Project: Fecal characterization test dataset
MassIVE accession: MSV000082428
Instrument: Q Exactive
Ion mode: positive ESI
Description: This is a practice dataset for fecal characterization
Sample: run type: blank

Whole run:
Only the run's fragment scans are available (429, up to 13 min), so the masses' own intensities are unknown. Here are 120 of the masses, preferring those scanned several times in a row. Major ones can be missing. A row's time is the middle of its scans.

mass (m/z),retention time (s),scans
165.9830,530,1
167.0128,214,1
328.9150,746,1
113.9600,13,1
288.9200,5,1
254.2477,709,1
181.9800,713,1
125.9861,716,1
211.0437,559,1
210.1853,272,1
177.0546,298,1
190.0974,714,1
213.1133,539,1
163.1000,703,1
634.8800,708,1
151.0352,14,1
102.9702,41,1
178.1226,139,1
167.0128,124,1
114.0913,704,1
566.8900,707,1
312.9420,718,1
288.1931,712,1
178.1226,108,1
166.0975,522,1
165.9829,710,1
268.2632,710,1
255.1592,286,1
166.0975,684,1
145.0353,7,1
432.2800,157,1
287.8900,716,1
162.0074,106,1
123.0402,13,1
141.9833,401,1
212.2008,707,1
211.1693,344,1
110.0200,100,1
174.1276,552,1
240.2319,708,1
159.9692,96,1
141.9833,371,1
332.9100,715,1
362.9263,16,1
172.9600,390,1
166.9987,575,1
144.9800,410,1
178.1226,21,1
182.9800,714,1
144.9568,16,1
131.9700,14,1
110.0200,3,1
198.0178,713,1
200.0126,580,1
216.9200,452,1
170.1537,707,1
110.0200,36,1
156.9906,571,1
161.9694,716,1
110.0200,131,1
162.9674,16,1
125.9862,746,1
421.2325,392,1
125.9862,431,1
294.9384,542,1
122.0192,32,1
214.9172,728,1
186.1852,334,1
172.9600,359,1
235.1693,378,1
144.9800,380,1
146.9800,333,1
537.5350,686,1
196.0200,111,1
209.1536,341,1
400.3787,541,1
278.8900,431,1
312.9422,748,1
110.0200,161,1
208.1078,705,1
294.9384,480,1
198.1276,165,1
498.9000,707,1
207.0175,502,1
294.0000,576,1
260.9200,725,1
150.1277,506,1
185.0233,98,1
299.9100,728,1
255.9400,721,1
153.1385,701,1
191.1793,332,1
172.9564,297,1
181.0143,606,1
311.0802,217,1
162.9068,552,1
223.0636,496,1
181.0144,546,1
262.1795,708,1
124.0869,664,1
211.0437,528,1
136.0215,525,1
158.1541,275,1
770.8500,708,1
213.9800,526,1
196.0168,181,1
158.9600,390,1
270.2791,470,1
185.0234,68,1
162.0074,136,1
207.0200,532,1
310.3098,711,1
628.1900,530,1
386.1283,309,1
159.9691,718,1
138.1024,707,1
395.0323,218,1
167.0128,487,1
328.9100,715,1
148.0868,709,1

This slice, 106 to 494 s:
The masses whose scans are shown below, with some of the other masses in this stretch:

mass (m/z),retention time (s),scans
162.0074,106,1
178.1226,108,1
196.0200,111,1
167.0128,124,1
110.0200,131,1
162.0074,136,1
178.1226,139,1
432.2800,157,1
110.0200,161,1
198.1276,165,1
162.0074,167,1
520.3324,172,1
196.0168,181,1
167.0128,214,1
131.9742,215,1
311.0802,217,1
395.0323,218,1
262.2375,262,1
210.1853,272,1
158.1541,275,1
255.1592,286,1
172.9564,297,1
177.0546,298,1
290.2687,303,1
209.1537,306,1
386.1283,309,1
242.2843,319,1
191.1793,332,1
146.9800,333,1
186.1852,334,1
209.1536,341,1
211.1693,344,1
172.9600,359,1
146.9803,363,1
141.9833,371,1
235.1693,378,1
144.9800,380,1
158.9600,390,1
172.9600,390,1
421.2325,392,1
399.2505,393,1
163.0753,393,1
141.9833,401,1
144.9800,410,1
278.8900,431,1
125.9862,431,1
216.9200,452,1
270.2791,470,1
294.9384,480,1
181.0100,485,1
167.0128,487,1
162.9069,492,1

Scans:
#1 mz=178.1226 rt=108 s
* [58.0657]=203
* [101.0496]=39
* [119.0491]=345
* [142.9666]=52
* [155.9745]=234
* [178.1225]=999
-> Ion C11H16NO+, likely [M+H]+ of C11H15NO; structure open.
Peak formulas, by exact mass:
  m/z 178.1225 C11H16NO+ (precursor)
  m/z 119.0491 C8H7O+ loss of C3H9N
  m/z 58.0657 C3H8N+
Possible structures (probability):
  3-(dimethylamino)-1-phenylpropan-1-one, CN(C)CCC(=O)c1ccccc1 as [M+H]+ 0.08
  [(E)-2-(4-hydroxyphenyl)ethenyl]-trimethylazanium, C[N+](C)(C)C=Cc1ccc(O)cc1 as [M]+ 0.04
  2,3-dimethyl-2-phenyl-1,3-oxazolidine, CN1CCOC1(C)c1ccccc1 as [M+H]+ 0.03
  none of these 0.85

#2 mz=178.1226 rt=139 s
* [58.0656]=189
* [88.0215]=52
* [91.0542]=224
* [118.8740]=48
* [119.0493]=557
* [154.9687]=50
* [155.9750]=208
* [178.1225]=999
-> The ion is C11H16NO+.
Peak formulas, by exact mass:
  m/z 178.1225 C11H16NO+ (precursor)
  m/z 119.0493 C8H7O+ loss of C3H9N
  m/z 91.0542 C7H7+ loss of C4H9NO
  m/z 58.0656 C3H8N+
Possible structures for C11H16NO [M]+ (probability):
  (3-formylphenyl)methyl-trimethylazanium, C[N+](C)(C)Cc1cccc(C=O)c1 0.30
  (2-formylphenyl)methyl-trimethylazanium, C[N+](C)(C)Cc1ccccc1C=O 0.27
  trimethyl(phenacyl)azanium, C[N+](C)(C)CC(=O)c1ccccc1 0.16
  (4-formylphenyl)methyl-trimethylazanium, C[N+](C)(C)Cc1ccc(C=O)cc1 0.04
  none of these 0.23

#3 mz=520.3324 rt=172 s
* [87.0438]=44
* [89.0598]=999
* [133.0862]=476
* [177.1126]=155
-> undecaethylene glycol, OCCOCCOCCOCCOCCOCCOCCOCCOCCOCCOCCO; C22H46O12, [M+NH4]+. No standard was run. Class: Organooxygen compounds.
Peak formulas, by exact mass:
  m/z 177.1126 C8H17O4+ from *CCOCCOCCOCCO
  m/z 133.0862 C6H13O3+ from *CCOCCOCCO
  m/z 89.0598 C4H9O2+ from *CCOCCO
  m/z 87.0438 C4H7O2+
Possible structures for C22H46O12 [M+NH4]+ (probability):
  undecaethylene glycol, OCCOCCOCCOCCOCCOCCOCCOCCOCCOCCOCCO 0.96
  none of these 0.04

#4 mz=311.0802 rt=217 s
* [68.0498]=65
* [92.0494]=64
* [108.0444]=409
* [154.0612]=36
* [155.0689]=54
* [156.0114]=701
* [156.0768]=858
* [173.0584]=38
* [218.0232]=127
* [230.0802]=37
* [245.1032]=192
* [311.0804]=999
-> Level 2: Sulfadimethoxine | C12H14N4O4S | [M+H]+ | COc1cc(NS(=O)(=O)c2ccc(N)cc2)nc(OC)n1 The isomer Sulfadoxine (COc1ncnc(NS(=O)(=O)c2ccc(N)cc2)c1OC) fits about as well. Compound class: Benzenoids / Benzene and substituted derivatives.
Peak formulas, by exact mass:
  m/z 311.0804 C12H15N4O4S+ (precursor)
  m/z 245.1032 C12H13N4O2+ loss of H2O2S
  m/z 218.0232 C6H8N3O4S+ loss of C6H7N
  m/z 156.0768 C6H10N3O2+
  m/z 156.0114 C6H6NO2S+
  m/z 154.0612 C6H8N3O2+
  m/z 108.0444 C6H6NO+
  m/z 92.0494 C6H6N+

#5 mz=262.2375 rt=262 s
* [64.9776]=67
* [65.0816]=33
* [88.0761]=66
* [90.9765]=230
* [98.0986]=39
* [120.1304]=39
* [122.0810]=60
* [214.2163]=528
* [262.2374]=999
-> Tentatively N,N-bis(2-hydroxyethyl)decan-1-amine oxide, CCCCCCCCCC[N+]([O-])(CCO)CCO or a related isomer (C14H31NO3, [M+H]+). A better scan would help confirm this.
Peak formulas, by exact mass:
  m/z 262.2374 C14H32NO3+ (precursor)
  m/z 214.2163 C13H28NO+ loss of CH4O2
  m/z 122.0810 C4H12NO3+
  m/z 88.0761 C4H10NO+

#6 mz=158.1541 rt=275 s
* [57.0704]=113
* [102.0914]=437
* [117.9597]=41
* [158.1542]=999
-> Ion C9H20NO+, likely [M+H]+ of C9H19NO; structure open.
Peak formulas, by exact mass:
  m/z 158.1542 C9H20NO+ (precursor)
  m/z 102.0914 C5H12NO+ loss of C4H8
  m/z 57.0704 C4H9+

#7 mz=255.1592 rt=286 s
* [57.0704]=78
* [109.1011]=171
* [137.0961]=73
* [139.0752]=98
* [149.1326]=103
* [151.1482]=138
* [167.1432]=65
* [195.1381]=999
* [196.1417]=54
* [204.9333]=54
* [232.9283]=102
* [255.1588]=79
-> Ion C14H23O4+, likely [M+H]+ of C14H22O4; structure open.
Peak formulas, by exact mass:
  m/z 255.1588 C14H23O4+ (precursor)
  m/z 195.1381 C12H19O2+ loss of C2H4O2
  m/z 167.1432 C11H19O+ loss of C3H4O3
  m/z 151.1482 C11H19+
  m/z 149.1326 C11H17+
  m/z 139.0752 C8H11O2+
  m/z 137.0961 C9H13O+
  m/z 109.1011 C8H13+
  m/z 57.0704 C4H9+

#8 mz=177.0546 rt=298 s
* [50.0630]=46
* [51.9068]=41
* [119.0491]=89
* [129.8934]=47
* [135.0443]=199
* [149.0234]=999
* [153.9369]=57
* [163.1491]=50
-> [M+H-H2O]+ of C10H10O4, probably Monoethyl phthalate, CCOC(=O)c1ccccc1C(=O)O.
Peak formulas, by exact mass:
  m/z 149.0234 C8H5O3+ loss of C2H4
  m/z 135.0443 C8H7O2+ loss of C2H2O
  m/z 119.0491 C8H7O+ loss of C2H2O2
Possible structures for C10H10O4 [M+H-H2O]+ (probability):
  Monoethyl phthalate, CCOC(=O)c1ccccc1C(=O)O 0.71
  none of these 0.29

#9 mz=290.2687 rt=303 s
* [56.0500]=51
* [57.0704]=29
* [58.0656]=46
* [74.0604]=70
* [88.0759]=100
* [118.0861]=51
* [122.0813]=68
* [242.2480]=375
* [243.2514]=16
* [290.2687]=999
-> Ion C16H36NO3+, likely [M+H]+ of C16H35NO3; structure open. Class: Organonitrogen compounds.
Peak formulas, by exact mass:
  m/z 290.2687 C16H36NO3+ (precursor)
  m/z 242.2480 C15H32NO+ loss of CH4O2
  m/z 122.0813 C4H12NO3+
  m/z 118.0861 C5H12NO2+
  m/z 88.0759 C4H10NO+
  m/z 74.0604 C3H8NO+
  m/z 58.0656 C3H8N+
  m/z 57.0704 C4H9+
  m/z 56.0500 C3H6N+
Possible structures for C16H35NO3 [M+H]+ (probability):
  N,N-bis(2-hydroxyethyl)dodecan-1-amine oxide, CCCCCCCCCCCC[N+]([O-])(CCO)CCO 0.49
  none of these 0.51

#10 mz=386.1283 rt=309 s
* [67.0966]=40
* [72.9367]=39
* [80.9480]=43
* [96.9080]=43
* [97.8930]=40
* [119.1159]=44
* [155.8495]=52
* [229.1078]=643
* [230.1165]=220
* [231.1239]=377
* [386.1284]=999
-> Ion C18H20N5O3S+, likely [M+H]+ of C18H19N5O3S; structure open.
Peak formulas, by exact mass:
  m/z 386.1284 C18H20N5O3S+ (precursor)
  m/z 231.1239 C12H15N4O+
  m/z 229.1078 C12H13N4O+
Possible structures for C18H19N5O3S [M+H]+ (probability):
  Nc1ccc(S(=O)(=O)Nc2nc3ccccc3nc2N2CCOCC2)cc1 0.30
  none of these 0.70

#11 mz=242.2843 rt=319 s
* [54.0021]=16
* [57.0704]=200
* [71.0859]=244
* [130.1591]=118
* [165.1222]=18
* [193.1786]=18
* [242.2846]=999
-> The ion is C16H36N+. Class: Organonitrogen compounds.
Peak formulas, by exact mass:
  m/z 242.2846 C16H36N+ (precursor)
  m/z 130.1591 C8H20N+
  m/z 71.0859 C5H11+
  m/z 57.0704 C4H9+

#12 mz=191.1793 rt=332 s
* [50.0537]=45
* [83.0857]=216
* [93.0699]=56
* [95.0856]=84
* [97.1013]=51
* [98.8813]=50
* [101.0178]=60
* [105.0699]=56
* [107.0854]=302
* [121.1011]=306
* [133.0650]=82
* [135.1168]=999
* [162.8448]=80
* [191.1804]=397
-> The ion is C14H23+.
Peak formulas, by exact mass:
  m/z 191.1804 C14H23+ (precursor)
  m/z 135.1168 C10H15+ loss of C4H8
  m/z 121.1011 C9H13+ loss of C5H10
  m/z 107.0854 C8H11+ loss of C6H12
  m/z 105.0699 C8H9+ loss of C6H14
  m/z 97.1013 C7H13+ loss of C7H10
  m/z 95.0856 C7H11+ loss of C7H12
  m/z 93.0699 C7H9+ loss of C7H14
  m/z 83.0857 C6H11+

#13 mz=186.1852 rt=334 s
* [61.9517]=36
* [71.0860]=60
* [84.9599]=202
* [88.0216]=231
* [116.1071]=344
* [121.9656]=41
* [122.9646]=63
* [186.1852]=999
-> The ion is C11H24NO+. A better scan would help confirm this.

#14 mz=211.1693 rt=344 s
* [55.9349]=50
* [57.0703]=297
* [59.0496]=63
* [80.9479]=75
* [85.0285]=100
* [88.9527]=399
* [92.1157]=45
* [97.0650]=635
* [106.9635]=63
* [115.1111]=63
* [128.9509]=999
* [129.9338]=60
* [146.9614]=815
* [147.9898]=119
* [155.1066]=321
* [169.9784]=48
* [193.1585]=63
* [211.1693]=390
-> Ion C13H23O2+, likely [M+H]+ of C13H22O2; structure open. Some main peaks are unassigned, so the spectrum may be mixed.

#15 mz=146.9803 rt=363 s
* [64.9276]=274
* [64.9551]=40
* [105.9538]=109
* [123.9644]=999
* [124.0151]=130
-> Likely inorganic or metal-containing ion. A better scan would help confirm this.

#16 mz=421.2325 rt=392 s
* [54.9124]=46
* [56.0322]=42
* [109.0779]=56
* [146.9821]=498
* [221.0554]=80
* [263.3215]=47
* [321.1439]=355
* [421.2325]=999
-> Ion C18H39NaO7P+, likely [M+Na]+ of C18H39O7P; structure open. Class: Organic phosphoric acids and derivatives.
Peak formulas, by exact mass:
  m/z 421.2325 C18H39NaO7P+ (precursor)
  m/z 321.1439 C12H27NaO6P+
  m/z 221.0554 C6H15NaO5P+
  m/z 146.9821 C2H5NaO4P+
Possible structures for C18H39O7P [M+Na]+ (probability):
  Tri(butoxyethyl)phosphate, CCCCOCCOP(=O)(OCCOCCCC)OCCOCCCC 0.17
  none of these 0.83

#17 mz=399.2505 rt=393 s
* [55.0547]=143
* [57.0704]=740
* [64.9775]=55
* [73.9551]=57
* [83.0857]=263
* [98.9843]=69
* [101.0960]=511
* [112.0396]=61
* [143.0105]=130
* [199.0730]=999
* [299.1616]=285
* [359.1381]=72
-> Comes out with scan 16, and together they fit one molecule, C18H39O7P, as [M+Na]+ there and [M+H]+ here. Tri(butoxyethyl)phosphate, CCCCOCCOP(=O)(OCCOCCCC)OCCOCCCC; C18H39O7P, [M+H]+. No standard was run. Class: Organic phosphoric acids and derivatives.
Peak formulas, by exact mass:
  m/z 299.1616 C12H28O6P+ from *OP(=O)(OCCOCCCC)OCCOCCCC
  m/z 199.0730 C6H16O5P+
  m/z 143.0105 C2H8O5P+
  m/z 101.0960 C6H13O+ from *CCOCCCC
  m/z 98.9843 H4O4P+
  m/z 83.0857 C6H11+
  m/z 57.0704 C4H9+ from *CCCC
  m/z 55.0547 C4H7+
Possible structures for C18H39O7P [M+H]+ (probability):
  Tri(butoxyethyl)phosphate, CCCCOCCOP(=O)(OCCOCCCC)OCCOCCCC 0.96
  none of these 0.04

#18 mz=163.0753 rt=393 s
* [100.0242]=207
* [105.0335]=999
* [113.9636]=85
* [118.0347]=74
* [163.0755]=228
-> The ion is C10H11O2+.
Peak formulas, by exact mass:
  m/z 163.0755 C10H11O2+ (precursor)
  m/z 105.0335 C7H5O+ loss of C3H6O
Possible structures for C10H10O2 [M+H]+ (probability):
  Benzoylacetone, CC(=O)CC(=O)c1ccccc1 0.41
  Allyl benzoate, C=CCOC(=O)c1ccccc1 0.10
  none of these 0.49

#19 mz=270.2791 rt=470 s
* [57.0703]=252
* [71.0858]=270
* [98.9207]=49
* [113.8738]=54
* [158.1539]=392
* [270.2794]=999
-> Ion C17H36NO+, likely [M+H]+ of C17H35NO; structure open.
Peak formulas, by exact mass:
  m/z 270.2794 C17H36NO+ (precursor)
  m/z 158.1539 C9H20NO+
  m/z 71.0858 C5H11+
  m/z 57.0703 C4H9+
Possible structures for C17H35NO [M+H]+ (probability):
  N,N-bis(2-ethylhexyl)formamide, CCCCC(CC)CN(C=O)CC(CC)CCCC 0.28
  N,N-dioctylformamide, CCCCCCCCN(C=O)CCCCCCCC 0.06
  N-octylnonanamide, CCCCCCCCNC(=O)CCCCCCCC 0.04
  none of these 0.62

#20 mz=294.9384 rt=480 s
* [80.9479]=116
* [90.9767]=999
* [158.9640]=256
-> Likely salt cluster ion.

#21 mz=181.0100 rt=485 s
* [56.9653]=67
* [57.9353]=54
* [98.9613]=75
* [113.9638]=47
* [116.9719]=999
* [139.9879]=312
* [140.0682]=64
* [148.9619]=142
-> Likely inorganic or metal-containing ion.

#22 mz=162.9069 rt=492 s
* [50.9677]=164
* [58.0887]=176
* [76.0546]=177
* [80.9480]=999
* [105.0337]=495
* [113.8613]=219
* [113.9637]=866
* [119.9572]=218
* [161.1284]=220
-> Likely inorganic or metal-containing ion.

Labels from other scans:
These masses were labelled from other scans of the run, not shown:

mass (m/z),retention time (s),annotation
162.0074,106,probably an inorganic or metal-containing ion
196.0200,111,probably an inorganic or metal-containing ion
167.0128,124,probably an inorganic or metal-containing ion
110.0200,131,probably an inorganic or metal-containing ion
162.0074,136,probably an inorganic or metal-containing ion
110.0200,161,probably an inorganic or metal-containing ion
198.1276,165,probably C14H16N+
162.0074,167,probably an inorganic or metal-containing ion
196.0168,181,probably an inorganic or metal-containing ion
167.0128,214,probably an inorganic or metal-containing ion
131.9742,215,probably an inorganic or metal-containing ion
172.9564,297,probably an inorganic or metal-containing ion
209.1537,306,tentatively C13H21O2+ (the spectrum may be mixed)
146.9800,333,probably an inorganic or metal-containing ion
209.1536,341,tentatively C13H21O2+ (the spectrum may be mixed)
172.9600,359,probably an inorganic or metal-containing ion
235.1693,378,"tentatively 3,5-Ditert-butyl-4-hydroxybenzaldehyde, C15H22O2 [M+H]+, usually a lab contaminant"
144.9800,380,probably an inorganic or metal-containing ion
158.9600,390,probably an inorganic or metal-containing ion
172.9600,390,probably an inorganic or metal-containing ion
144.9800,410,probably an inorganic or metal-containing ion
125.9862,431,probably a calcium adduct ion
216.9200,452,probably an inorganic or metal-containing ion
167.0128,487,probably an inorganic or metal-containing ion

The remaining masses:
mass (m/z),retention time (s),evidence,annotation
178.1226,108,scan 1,probably C11H15NO [M+H]+
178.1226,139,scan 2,C11H16NO+
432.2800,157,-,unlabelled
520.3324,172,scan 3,"undecaethylene glycol, C22H46O12 [M+NH4]+, usually a lab contaminant"
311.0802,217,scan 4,"putatively Sulfadimethoxine or an isomer, C12H14N4O4S [M+H]+, often an added standard"
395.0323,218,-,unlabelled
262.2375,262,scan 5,"tentatively N,N-bis(2-hydroxyethyl)decan-1-amine oxide or an isomer, C14H31NO3 [M+H]+, usually a lab contaminant"
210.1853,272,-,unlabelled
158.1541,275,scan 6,probably C9H19NO [M+H]+
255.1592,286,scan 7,probably C14H22O4 [M+H]+
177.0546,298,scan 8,"likely Monoethyl phthalate, C10H10O4 [M+H-H2O]+, usually a lab contaminant"
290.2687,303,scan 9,probably C16H35NO3 [M+H]+
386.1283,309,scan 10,probably C18H19N5O3S [M+H]+
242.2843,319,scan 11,C16H36N+
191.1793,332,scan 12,C14H23+
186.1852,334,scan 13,probably C11H24NO+
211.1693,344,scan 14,probably C13H22O2 [M+H]+ (the spectrum may be mixed)
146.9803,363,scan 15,probably an inorganic or metal-containing ion
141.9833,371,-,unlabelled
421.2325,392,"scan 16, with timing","probably [M+Na]+ of the molecule that gives 399.2505 (Tri(butoxyethyl)phosphate), usually a lab contaminant"
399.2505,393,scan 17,"Tri(butoxyethyl)phosphate, C18H39O7P [M+H]+, usually a lab contaminant"
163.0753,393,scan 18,C10H11O2+
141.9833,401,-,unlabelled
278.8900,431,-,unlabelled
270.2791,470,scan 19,probably C17H35NO [M+H]+
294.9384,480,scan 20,probably a salt cluster ion
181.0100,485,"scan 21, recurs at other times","probably an inorganic or metal-containing ion (perhaps background, or a peak's tail)"
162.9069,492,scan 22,probably an inorganic or metal-containing ion

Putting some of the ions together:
- At 393 s, 2 masses probably come from one molecule, Tri(butoxyethyl)phosphate (C18H39O7P), usually a lab contaminant: 399.2505 [M+H]+ and 421.2325 [M+Na]+.